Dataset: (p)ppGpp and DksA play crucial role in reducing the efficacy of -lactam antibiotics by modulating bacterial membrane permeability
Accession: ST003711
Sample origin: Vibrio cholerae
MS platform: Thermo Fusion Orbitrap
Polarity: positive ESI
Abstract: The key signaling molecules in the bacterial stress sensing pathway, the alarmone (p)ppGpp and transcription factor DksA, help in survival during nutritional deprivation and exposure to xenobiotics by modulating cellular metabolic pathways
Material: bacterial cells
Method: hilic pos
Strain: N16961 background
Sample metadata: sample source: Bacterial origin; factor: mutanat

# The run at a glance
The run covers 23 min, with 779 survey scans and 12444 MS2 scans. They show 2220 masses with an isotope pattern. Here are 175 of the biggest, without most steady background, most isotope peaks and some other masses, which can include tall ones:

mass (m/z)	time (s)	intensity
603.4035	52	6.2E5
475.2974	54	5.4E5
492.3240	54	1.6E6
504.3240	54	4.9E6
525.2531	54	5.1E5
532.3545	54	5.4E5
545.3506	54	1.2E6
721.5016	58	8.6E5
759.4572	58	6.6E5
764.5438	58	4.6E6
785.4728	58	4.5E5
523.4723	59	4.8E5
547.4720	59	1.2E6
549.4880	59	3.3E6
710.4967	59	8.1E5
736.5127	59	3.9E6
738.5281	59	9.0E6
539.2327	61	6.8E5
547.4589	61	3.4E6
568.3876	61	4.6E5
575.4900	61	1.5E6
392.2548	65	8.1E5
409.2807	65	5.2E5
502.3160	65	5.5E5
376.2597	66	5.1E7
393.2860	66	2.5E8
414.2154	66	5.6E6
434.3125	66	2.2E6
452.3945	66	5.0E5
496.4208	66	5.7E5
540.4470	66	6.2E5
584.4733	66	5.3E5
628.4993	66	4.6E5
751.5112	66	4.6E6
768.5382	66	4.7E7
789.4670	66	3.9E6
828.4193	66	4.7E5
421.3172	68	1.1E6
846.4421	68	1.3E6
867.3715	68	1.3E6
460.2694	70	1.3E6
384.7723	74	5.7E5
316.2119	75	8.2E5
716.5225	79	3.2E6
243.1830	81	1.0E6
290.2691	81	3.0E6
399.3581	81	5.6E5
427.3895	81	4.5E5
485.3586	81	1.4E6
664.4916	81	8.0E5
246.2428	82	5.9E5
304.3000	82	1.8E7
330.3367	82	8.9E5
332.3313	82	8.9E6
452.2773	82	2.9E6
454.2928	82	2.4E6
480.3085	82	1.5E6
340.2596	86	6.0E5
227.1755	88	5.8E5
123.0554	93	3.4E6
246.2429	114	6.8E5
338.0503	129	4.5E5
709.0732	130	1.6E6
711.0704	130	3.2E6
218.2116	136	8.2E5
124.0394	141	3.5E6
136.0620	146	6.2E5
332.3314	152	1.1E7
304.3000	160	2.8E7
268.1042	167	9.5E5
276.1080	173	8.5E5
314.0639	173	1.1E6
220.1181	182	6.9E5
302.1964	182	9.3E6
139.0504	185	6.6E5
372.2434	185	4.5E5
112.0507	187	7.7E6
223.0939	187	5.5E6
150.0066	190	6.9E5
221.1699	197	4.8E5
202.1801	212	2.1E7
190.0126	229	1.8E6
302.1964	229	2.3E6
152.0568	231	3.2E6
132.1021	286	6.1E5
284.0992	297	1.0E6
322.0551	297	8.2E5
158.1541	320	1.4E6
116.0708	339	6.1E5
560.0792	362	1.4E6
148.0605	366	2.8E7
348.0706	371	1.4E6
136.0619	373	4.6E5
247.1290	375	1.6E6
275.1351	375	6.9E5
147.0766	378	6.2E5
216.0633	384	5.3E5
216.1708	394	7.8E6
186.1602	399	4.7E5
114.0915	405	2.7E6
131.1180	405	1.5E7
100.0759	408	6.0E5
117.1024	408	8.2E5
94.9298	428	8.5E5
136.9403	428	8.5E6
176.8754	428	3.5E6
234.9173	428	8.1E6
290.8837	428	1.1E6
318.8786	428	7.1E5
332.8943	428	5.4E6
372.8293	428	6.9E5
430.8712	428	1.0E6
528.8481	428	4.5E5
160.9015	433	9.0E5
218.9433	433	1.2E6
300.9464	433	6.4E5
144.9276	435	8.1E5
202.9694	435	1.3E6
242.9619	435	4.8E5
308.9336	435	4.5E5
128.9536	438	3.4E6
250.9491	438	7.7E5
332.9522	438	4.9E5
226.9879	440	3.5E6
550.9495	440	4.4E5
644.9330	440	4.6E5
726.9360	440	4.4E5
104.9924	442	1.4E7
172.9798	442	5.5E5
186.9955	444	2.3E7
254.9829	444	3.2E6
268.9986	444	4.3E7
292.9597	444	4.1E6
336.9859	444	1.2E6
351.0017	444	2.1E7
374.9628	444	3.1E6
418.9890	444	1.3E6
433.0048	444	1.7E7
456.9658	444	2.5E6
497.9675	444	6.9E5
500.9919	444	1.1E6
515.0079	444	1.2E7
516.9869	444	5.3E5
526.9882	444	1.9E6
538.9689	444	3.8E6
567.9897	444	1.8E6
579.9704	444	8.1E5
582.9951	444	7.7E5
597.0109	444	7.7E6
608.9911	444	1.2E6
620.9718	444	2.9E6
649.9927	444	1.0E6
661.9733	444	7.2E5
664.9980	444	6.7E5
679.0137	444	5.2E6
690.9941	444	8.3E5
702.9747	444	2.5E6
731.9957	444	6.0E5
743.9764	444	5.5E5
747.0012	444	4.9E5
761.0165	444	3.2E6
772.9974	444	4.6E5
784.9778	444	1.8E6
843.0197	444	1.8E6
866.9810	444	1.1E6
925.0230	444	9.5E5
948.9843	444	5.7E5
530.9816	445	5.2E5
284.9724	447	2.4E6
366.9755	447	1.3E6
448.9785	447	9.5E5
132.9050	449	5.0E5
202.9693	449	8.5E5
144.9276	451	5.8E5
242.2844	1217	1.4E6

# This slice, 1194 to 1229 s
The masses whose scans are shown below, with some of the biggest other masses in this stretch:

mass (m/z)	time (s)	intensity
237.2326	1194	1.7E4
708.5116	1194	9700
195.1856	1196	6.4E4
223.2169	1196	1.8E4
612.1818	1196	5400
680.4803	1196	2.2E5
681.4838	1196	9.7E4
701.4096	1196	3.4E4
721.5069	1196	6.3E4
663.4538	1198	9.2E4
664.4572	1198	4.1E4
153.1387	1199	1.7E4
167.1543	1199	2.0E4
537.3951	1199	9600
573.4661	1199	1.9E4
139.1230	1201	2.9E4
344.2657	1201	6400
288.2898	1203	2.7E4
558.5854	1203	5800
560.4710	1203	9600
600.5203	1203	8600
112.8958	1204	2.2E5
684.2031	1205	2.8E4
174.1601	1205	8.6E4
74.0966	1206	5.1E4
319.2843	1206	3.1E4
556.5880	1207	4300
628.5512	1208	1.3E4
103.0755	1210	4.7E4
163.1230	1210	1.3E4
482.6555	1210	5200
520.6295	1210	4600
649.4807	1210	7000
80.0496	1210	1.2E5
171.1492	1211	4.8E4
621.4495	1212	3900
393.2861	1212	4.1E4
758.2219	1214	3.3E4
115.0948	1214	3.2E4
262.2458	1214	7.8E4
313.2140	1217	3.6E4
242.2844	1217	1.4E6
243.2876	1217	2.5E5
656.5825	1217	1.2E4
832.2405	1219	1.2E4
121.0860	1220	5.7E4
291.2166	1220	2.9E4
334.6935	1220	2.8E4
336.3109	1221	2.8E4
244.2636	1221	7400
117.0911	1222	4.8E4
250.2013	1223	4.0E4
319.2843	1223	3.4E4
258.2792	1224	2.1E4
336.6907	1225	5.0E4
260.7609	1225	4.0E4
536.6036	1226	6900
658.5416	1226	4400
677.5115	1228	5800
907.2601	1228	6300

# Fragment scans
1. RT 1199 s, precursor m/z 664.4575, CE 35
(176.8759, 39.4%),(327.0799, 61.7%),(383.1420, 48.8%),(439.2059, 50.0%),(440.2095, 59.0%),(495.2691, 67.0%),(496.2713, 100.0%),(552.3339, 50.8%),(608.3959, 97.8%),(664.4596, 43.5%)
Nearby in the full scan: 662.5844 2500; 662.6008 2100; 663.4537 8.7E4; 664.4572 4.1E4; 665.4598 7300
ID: Ion formula C42H64O4P+; adduct and structure open. The selected precursor is its M+1 isotope peak.

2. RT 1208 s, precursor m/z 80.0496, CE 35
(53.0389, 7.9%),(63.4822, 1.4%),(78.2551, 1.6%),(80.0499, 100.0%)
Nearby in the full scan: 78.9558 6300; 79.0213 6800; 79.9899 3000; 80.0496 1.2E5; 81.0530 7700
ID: Ion formula C5H6N+; adduct and structure open. This scan alone may not settle the call. Confidence 0.98.
Peak formulas, by exact mass:
- 80.0499 = C5H6N+ (precursor)
- 53.0389 = C4H5+ (loss of HCN)

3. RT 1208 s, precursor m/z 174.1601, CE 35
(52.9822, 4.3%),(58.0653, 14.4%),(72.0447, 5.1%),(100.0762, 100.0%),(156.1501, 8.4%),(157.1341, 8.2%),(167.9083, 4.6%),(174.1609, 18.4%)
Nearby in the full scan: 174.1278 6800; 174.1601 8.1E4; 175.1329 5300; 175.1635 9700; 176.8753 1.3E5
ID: Tentatively N-[3-(3-aminopropylamino)propyl]acetamide, CC(=O)NCCCNCCCN (C8H19N3O, [M+H]+). Confidence 0.52. Class: Carboxylic acids and derivatives.
Possible structures for C8H19N3O [M+H]+ (probability):
- N-[3-(3-aminopropylamino)propyl]acetamide, CC(=O)NCCCNCCCN (52%)
- none of these (48%)
Peak formulas, by exact mass:
- 174.1609 = C8H20N3O+ (precursor)
- 157.1341 = C8H17N2O+ (loss of NH3)
- 156.1501 = C8H18N3+ (loss of H2O)
- 100.0762 = C5H10NO+ (loss of C3H10N2)
- 72.0447 = C3H6NO+ (loss of C5H14N2)
- 58.0653 = C3H8N+ (loss of C5H12N2O)

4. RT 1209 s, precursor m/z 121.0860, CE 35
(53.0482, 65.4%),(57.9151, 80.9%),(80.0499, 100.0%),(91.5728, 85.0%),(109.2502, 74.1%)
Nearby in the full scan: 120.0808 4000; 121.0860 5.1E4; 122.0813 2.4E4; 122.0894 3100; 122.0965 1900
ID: Tentative composition C5H13O3+. Some main peaks are unassigned, so the spectrum may be mixed.

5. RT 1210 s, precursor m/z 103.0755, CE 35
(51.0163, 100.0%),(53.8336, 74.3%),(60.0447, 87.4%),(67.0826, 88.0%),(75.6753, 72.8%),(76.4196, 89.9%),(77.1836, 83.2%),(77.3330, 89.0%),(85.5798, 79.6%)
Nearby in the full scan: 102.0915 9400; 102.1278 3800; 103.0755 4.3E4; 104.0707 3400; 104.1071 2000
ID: C5H11O2+; most likely C5H10O2 as [M+H]+. No structure assigned. Some main peaks are unassigned, so the spectrum may be mixed.

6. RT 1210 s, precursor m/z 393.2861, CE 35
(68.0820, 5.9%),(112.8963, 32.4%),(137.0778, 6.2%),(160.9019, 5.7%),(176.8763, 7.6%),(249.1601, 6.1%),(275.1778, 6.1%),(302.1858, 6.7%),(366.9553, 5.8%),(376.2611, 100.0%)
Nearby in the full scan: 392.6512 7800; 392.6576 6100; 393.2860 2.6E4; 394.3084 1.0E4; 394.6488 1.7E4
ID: Tentative composition C21H37N4O3+. This scan alone may not settle the call. Confidence 0.86.
Peak formulas, by exact mass:
- 376.2611 = C21H34N3O3+ (loss of NH3)
- 275.1778 = C16H23N2O2+ (loss of C5H14N2O)
- 249.1601 = C14H21N2O2+ (loss of C7H16N2O)

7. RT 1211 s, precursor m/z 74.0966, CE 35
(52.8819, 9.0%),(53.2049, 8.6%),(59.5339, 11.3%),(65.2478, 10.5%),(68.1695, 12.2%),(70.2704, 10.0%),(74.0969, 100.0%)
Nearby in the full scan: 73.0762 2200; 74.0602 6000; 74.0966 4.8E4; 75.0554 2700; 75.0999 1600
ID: Ion formula C4H12N+; adduct and structure open. This scan alone may not settle the call.

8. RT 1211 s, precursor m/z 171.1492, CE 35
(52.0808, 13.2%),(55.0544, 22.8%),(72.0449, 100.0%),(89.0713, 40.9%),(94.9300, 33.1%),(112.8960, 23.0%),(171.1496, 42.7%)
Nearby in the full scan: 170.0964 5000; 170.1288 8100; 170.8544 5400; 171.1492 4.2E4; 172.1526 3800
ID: Tentatively 3-Cyclohexyl-1,1-dimethylurea, CN(C)C(=O)NC1CCCCC1 (C9H18N2O, [M+H]+). Confidence 0.60.
Possible structures for C9H18N2O [M+H]+ (probability):
- 3-Cyclohexyl-1,1-dimethylurea, CN(C)C(=O)NC1CCCCC1 (60%)
- N,N,4,4,6-pentamethyl-5,6-dihydro-1,3-oxazin-2-amine, CC1CC(C)(C)N=C(N(C)C)O1 (5%)
- none of these (35%)
Peak formulas, by exact mass:
- 171.1496 = C9H19N2O+ (precursor)
- 89.0713 = C3H9N2O+ (loss of C6H10)
- 72.0449 = C3H6NO+ (loss of C6H13N)
- 55.0544 = C4H7+ (loss of C5H12N2O)

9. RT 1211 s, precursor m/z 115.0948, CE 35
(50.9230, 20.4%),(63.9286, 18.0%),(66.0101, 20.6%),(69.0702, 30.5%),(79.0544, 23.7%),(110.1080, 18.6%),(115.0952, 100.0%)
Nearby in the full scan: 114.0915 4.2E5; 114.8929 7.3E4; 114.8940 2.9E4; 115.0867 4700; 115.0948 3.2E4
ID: Ion formula C6H12NO+; adduct and structure open. The selected precursor is its M+1 isotope peak. The spectrum may be mixed.

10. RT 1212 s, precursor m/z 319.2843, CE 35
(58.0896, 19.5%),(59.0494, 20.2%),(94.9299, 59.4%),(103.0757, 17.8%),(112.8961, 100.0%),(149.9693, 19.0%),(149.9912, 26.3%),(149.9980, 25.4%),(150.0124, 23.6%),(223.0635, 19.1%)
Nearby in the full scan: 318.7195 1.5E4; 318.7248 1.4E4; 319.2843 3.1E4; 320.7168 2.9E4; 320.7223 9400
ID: Tentative composition C18H39O4+. Another ion of the same compound would help confirm this. Some main peaks are unassigned, so the spectrum may be mixed. The spectrum may be mixed.

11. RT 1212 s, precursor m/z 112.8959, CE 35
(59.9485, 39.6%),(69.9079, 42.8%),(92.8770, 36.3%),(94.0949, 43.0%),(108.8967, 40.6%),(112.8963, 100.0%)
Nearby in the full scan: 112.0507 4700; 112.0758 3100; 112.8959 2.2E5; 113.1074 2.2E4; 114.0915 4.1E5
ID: Likely inorganic or metal-containing ion. Confidence 0.65.

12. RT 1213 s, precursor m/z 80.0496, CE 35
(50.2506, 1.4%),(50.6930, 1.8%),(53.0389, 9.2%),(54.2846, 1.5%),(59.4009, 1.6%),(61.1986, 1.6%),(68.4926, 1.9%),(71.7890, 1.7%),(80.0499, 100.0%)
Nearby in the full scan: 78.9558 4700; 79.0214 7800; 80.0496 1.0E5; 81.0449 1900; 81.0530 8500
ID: Ion formula C5H6N+; adduct and structure open. This scan alone may not settle the call.

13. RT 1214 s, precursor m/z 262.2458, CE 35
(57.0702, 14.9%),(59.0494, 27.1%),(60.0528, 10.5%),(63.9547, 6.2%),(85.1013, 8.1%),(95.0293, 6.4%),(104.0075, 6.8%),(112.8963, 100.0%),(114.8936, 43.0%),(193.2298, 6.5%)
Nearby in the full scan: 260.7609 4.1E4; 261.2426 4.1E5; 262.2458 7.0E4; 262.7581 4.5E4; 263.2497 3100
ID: Ion formula C15H33O3+; adduct and structure open. The selected precursor is its M+1 isotope peak.

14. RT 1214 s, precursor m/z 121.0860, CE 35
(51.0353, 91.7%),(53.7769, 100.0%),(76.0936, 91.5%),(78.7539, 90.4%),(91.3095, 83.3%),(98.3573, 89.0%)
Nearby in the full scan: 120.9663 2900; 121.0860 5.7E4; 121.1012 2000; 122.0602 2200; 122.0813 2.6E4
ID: Tentative composition C5H13O3+. This scan alone may not settle the call. Some main peaks are unassigned, so the spectrum may be mixed.

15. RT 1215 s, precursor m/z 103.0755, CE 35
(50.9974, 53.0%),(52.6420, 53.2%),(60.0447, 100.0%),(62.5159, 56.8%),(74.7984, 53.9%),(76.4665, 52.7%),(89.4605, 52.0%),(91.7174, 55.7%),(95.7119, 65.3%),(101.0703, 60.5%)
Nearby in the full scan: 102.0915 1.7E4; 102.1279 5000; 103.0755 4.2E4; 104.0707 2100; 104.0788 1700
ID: C5H11O2+; most likely C5H10O2 as [M+H]+. No structure assigned. Some main peaks are unassigned, so the spectrum may be mixed.

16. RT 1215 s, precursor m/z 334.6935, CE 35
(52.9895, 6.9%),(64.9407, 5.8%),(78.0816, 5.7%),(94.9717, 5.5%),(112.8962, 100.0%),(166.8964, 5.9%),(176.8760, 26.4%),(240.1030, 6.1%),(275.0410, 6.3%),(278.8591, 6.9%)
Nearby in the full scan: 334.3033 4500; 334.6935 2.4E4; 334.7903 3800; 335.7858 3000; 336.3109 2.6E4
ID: Likely inorganic or metal-containing ion. Confidence 0.65.

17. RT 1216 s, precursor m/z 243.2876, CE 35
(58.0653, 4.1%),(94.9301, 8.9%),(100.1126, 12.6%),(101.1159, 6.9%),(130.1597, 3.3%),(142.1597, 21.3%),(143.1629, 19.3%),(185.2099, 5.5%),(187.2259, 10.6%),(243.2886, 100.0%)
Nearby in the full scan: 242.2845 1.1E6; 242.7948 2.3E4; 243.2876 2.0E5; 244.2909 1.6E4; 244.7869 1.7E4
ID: Ion formula C16H36N+; adduct and structure open. The selected precursor is its M+1 isotope peak.

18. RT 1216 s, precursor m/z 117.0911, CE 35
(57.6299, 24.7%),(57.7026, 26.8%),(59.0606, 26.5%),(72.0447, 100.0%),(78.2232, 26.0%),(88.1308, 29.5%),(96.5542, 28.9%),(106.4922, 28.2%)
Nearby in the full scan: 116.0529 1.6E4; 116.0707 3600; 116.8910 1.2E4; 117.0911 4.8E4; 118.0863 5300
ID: Ion formula C6H13O2+; adduct and structure open. This scan alone may not settle the call. Some main peaks are unassigned, so the spectrum may be mixed.

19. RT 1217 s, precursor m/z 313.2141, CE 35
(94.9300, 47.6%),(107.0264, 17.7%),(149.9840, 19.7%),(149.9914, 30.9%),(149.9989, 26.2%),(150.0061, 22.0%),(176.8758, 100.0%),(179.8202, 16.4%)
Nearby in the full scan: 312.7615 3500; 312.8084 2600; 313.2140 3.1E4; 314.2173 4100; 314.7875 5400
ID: Ion formula C16H34KO3+; adduct and structure open. Another ion of the same compound would help confirm this. Some main peaks are unassigned, so the spectrum may be mixed.

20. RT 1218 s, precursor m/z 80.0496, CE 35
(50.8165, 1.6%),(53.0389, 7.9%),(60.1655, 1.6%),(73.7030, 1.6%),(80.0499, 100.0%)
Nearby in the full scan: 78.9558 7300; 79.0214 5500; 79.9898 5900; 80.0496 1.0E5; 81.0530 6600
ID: Ion formula C5H6N+; adduct and structure open. This scan alone may not settle the call. Confidence 0.97.
Peak formulas, by exact mass:
- 80.0499 = C5H6N+ (precursor)
- 53.0389 = C4H5+ (loss of HCN)

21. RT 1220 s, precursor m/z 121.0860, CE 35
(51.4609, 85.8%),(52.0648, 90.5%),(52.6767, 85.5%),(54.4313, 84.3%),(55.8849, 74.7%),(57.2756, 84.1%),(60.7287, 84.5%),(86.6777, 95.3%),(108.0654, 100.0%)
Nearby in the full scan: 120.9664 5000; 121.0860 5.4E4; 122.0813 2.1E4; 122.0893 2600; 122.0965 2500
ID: Tentative composition C5H13O3+. This scan alone may not settle the call. Some main peaks are unassigned, so the spectrum may be mixed.

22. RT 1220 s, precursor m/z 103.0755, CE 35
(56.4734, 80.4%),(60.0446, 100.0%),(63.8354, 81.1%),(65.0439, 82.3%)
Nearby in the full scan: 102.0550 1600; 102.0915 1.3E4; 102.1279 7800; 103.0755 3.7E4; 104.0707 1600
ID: Ion formula C5H11O2+; adduct and structure open. This scan alone may not settle the call. Some main peaks are unassigned, so the spectrum may be mixed.

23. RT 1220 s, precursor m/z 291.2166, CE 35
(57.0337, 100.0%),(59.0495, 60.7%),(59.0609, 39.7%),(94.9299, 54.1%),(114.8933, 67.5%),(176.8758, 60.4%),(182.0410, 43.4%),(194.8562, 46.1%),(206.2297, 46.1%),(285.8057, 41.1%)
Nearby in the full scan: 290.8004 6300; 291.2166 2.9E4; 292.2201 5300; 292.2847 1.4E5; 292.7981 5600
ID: Tentative composition C15H31O5+. Some main peaks are unassigned, so the spectrum may be mixed.

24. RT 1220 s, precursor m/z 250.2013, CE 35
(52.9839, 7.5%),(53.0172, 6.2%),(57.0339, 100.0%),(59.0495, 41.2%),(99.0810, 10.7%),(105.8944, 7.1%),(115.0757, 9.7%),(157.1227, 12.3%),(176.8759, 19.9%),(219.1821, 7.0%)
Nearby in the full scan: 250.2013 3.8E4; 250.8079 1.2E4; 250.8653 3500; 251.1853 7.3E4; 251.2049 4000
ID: Tentative composition C12H28NO4+. Confidence 0.67.
Possible structures for C12H24O4 [M+NH4]+ (probability):
- C=CCOCC(C)OCC(C)OCC(C)O (31%)
- 2-[2-(2-prop-2-enoxypropoxy)propoxy]propan-1-ol, C=CCOC(C)COC(C)COC(C)CO (5%)
- none of these (64%)
Peak formulas, by exact mass:
- 157.1227 = C9H17O2+
- 115.0757 = C6H11O2+
- 99.0810 = C6H11O+
- 59.0495 = C3H7O+ (loss of C9H21NO3)
- 57.0339 = C3H5O+

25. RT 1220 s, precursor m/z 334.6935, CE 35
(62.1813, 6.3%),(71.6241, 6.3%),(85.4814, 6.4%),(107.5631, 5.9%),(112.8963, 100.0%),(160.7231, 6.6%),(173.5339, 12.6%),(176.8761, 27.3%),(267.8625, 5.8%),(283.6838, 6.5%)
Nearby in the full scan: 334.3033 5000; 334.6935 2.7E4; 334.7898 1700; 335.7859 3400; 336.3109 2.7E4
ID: Likely inorganic or metal-containing ion. This scan alone may not settle the call. Confidence 0.78.

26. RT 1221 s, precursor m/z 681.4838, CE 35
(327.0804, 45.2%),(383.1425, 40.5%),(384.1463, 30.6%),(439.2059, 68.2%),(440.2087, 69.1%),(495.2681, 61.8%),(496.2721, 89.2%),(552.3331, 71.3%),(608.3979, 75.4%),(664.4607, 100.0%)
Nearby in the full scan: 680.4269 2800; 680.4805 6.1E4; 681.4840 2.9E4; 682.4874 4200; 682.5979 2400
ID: Tentative composition C42H67NO4P+. The selected precursor is its M+1 isotope peak.

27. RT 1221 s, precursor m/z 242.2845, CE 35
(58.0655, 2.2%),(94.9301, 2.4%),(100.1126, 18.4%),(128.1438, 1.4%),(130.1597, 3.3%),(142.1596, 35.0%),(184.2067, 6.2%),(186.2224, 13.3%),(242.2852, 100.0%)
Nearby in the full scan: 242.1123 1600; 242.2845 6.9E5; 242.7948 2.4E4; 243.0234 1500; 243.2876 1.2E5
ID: Tetrabutylammonium, C16H36N, [M]+, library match (level 2). SMILES CCCC[N+](CCCC)(CCCC)CCCC. Belongs to Organic nitrogen compounds / Organonitrogen compounds.
Peak formulas, by exact mass:
- 242.2852 = C16H36N+ (precursor)
- 186.2224 = C12H28N+ (loss of C4H8)
- 184.2067 = C12H26N+ (loss of C4H10)
- 142.1596 = C9H20N+ (loss of C7H16)
- 130.1597 = C8H20N+ (loss of C8H16)
- 128.1438 = C8H18N+ (loss of C8H18)
- 100.1126 = C6H14N+ (loss of C10H22)

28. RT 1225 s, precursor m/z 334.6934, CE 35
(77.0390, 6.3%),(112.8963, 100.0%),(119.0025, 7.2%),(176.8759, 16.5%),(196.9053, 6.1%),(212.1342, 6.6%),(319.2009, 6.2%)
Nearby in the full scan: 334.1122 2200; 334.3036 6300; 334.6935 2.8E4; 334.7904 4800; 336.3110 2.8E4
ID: Likely inorganic or metal-containing ion. Confidence 0.65.

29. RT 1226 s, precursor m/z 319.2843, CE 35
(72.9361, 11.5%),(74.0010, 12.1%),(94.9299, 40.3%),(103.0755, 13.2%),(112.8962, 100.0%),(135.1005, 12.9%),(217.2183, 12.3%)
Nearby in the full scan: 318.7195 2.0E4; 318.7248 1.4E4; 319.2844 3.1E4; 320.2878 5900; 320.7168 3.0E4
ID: Tentative composition C18H39O4+. Another ion of the same compound would help confirm this. Some main peaks are unassigned, so the spectrum may be mixed. The spectrum may be mixed.

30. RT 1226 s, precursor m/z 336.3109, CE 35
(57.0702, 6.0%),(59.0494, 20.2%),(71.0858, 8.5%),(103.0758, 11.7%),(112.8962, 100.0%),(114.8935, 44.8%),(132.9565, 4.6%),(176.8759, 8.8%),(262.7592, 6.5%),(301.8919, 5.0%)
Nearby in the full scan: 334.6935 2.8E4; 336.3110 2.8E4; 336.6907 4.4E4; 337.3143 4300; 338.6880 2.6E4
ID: Tentative composition C18H42NO4+. This scan alone may not settle the call. Some main peaks are unassigned, so the spectrum may be mixed. The spectrum may be mixed.

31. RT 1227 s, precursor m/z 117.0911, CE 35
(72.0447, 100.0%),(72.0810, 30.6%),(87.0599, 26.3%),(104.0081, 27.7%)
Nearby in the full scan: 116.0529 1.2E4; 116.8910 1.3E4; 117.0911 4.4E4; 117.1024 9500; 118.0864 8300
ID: C6H13O2+; most likely C6H12O2 as [M+H]+. No structure assigned. Some main peaks are unassigned, so the spectrum may be mixed.

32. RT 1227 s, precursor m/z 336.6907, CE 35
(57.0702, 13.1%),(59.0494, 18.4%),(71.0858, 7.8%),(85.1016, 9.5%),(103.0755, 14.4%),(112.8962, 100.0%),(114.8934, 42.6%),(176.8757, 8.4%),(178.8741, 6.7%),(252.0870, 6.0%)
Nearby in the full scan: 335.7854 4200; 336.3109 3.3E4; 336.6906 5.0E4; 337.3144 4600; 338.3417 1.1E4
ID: Likely inorganic or metal-containing ion. Confidence 0.80.

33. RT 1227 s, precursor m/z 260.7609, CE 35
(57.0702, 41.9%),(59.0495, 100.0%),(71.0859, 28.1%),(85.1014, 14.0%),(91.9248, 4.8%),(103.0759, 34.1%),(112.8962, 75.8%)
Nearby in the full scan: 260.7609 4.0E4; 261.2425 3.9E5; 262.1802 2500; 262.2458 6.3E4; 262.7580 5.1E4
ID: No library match. No confident formula. The spectrum may be mixed.

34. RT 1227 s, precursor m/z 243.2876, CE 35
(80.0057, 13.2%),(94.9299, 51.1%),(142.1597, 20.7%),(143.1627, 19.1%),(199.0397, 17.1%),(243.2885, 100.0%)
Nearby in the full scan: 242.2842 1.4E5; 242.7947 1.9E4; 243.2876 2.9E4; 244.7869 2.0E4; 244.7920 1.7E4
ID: Ion formula C16H36N+; adduct and structure open. The selected precursor is its M+1 isotope peak.

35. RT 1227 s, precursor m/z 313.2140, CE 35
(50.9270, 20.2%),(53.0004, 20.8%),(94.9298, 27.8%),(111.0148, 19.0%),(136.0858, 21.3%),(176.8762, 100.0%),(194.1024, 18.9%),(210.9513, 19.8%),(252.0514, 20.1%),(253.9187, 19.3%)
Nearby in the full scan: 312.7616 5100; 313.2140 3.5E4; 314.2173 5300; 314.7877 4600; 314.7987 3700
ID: Ion formula C16H34KO3+; adduct and structure open. Another ion of the same compound would help confirm this. Some main peaks are unassigned, so the spectrum may be mixed.

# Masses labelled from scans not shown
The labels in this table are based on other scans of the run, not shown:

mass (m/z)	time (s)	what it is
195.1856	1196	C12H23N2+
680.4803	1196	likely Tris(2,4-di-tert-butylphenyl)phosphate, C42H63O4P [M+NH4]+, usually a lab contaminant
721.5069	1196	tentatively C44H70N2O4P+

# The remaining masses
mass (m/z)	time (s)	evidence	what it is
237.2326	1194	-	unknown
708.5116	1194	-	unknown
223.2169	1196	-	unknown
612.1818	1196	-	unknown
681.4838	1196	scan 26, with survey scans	probably an isotope peak of 680.4803
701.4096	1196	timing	probably [M+K]+ of the molecule that gives 680.4803 (likely Tris(2,4-di-tert-butylphenyl)phosphate), usually a lab contaminant
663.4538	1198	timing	probably [M+H]+ of the molecule that gives 680.4803 (likely Tris(2,4-di-tert-butylphenyl)phosphate), usually a lab contaminant
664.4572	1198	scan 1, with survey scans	probably an isotope peak of 663.4538
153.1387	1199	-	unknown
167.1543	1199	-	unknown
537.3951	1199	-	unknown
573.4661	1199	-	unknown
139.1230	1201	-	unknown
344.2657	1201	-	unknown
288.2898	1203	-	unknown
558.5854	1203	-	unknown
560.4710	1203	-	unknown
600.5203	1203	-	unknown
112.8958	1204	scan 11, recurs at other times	probably an inorganic or metal-containing ion (perhaps background, or a peak's tail)
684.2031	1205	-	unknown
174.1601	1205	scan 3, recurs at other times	tentatively N-[3-(3-aminopropylamino)propyl]acetamide, C8H19N3O [M+H]+ (perhaps background, or a peak's tail)
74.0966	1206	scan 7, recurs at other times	probably C4H12N+ (perhaps background, or a peak's tail)
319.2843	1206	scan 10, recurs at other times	tentatively C18H39O4+ (the spectrum may be mixed) (perhaps background, or a peak's tail)
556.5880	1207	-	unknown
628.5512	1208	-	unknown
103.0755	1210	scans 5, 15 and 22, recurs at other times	probably C5H10O2 [M+H]+ (the spectrum may be mixed) (perhaps background, or a peak's tail)
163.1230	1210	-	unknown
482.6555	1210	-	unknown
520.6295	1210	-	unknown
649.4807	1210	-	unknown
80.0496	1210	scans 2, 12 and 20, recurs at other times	probably C5H6N+ (perhaps background, or a peak's tail)
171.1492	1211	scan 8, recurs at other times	tentatively 3-Cyclohexyl-1,1-dimethylurea, C9H18N2O [M+H]+ (perhaps background, or a peak's tail)
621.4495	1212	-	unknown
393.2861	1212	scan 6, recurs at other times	tentatively C21H37N4O3+ (perhaps background, or a peak's tail)
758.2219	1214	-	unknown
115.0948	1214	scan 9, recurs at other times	perhaps an isotope peak of C6H12NO+ (perhaps background, or a peak's tail)
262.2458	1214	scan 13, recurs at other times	perhaps an isotope peak of C15H33O3+ (perhaps background, or a peak's tail)
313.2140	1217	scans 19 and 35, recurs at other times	probably C16H34KO3+ (the spectrum may be mixed) (perhaps background, or a peak's tail)
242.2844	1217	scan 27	putatively Tetrabutylammonium, C16H36N [M]+, usually a lab contaminant
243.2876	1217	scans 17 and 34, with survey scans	probably an isotope peak of 242.2844
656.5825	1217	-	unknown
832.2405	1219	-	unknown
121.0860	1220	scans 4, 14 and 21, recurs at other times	tentatively C5H13O3+ (the spectrum may be mixed) (perhaps background, or a peak's tail)
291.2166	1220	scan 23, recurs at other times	tentatively C15H31O5+ (the spectrum may be mixed) (perhaps background, or a peak's tail)
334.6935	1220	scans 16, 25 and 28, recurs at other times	probably an inorganic or metal-containing ion (perhaps background, or a peak's tail)
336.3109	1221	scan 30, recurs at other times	tentatively C18H42NO4+ (the spectrum may be mixed) (perhaps background, or a peak's tail)
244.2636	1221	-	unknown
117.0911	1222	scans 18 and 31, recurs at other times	probably C6H12O2 [M+H]+ (the spectrum may be mixed) (perhaps background, or a peak's tail)
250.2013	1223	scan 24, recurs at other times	tentatively C12H28NO4+ (perhaps background, or a peak's tail)
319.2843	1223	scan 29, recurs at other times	tentatively C18H39O4+ (the spectrum may be mixed) (perhaps background, or a peak's tail)
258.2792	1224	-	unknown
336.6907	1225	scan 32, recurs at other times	probably an inorganic or metal-containing ion (perhaps background, or a peak's tail)
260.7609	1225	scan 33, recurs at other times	unknown (perhaps background, or a peak's tail)
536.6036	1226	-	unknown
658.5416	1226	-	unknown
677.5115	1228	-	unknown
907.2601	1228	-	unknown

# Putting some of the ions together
- At 1196 s, 3 masses probably come from one molecule, likely Tris(2,4-di-tert-butylphenyl)phosphate (C42H63O4P), usually a lab contaminant: 680.4803 [M+NH4]+, 663.4538 [M+H]+ and 701.4096 [M+K]+.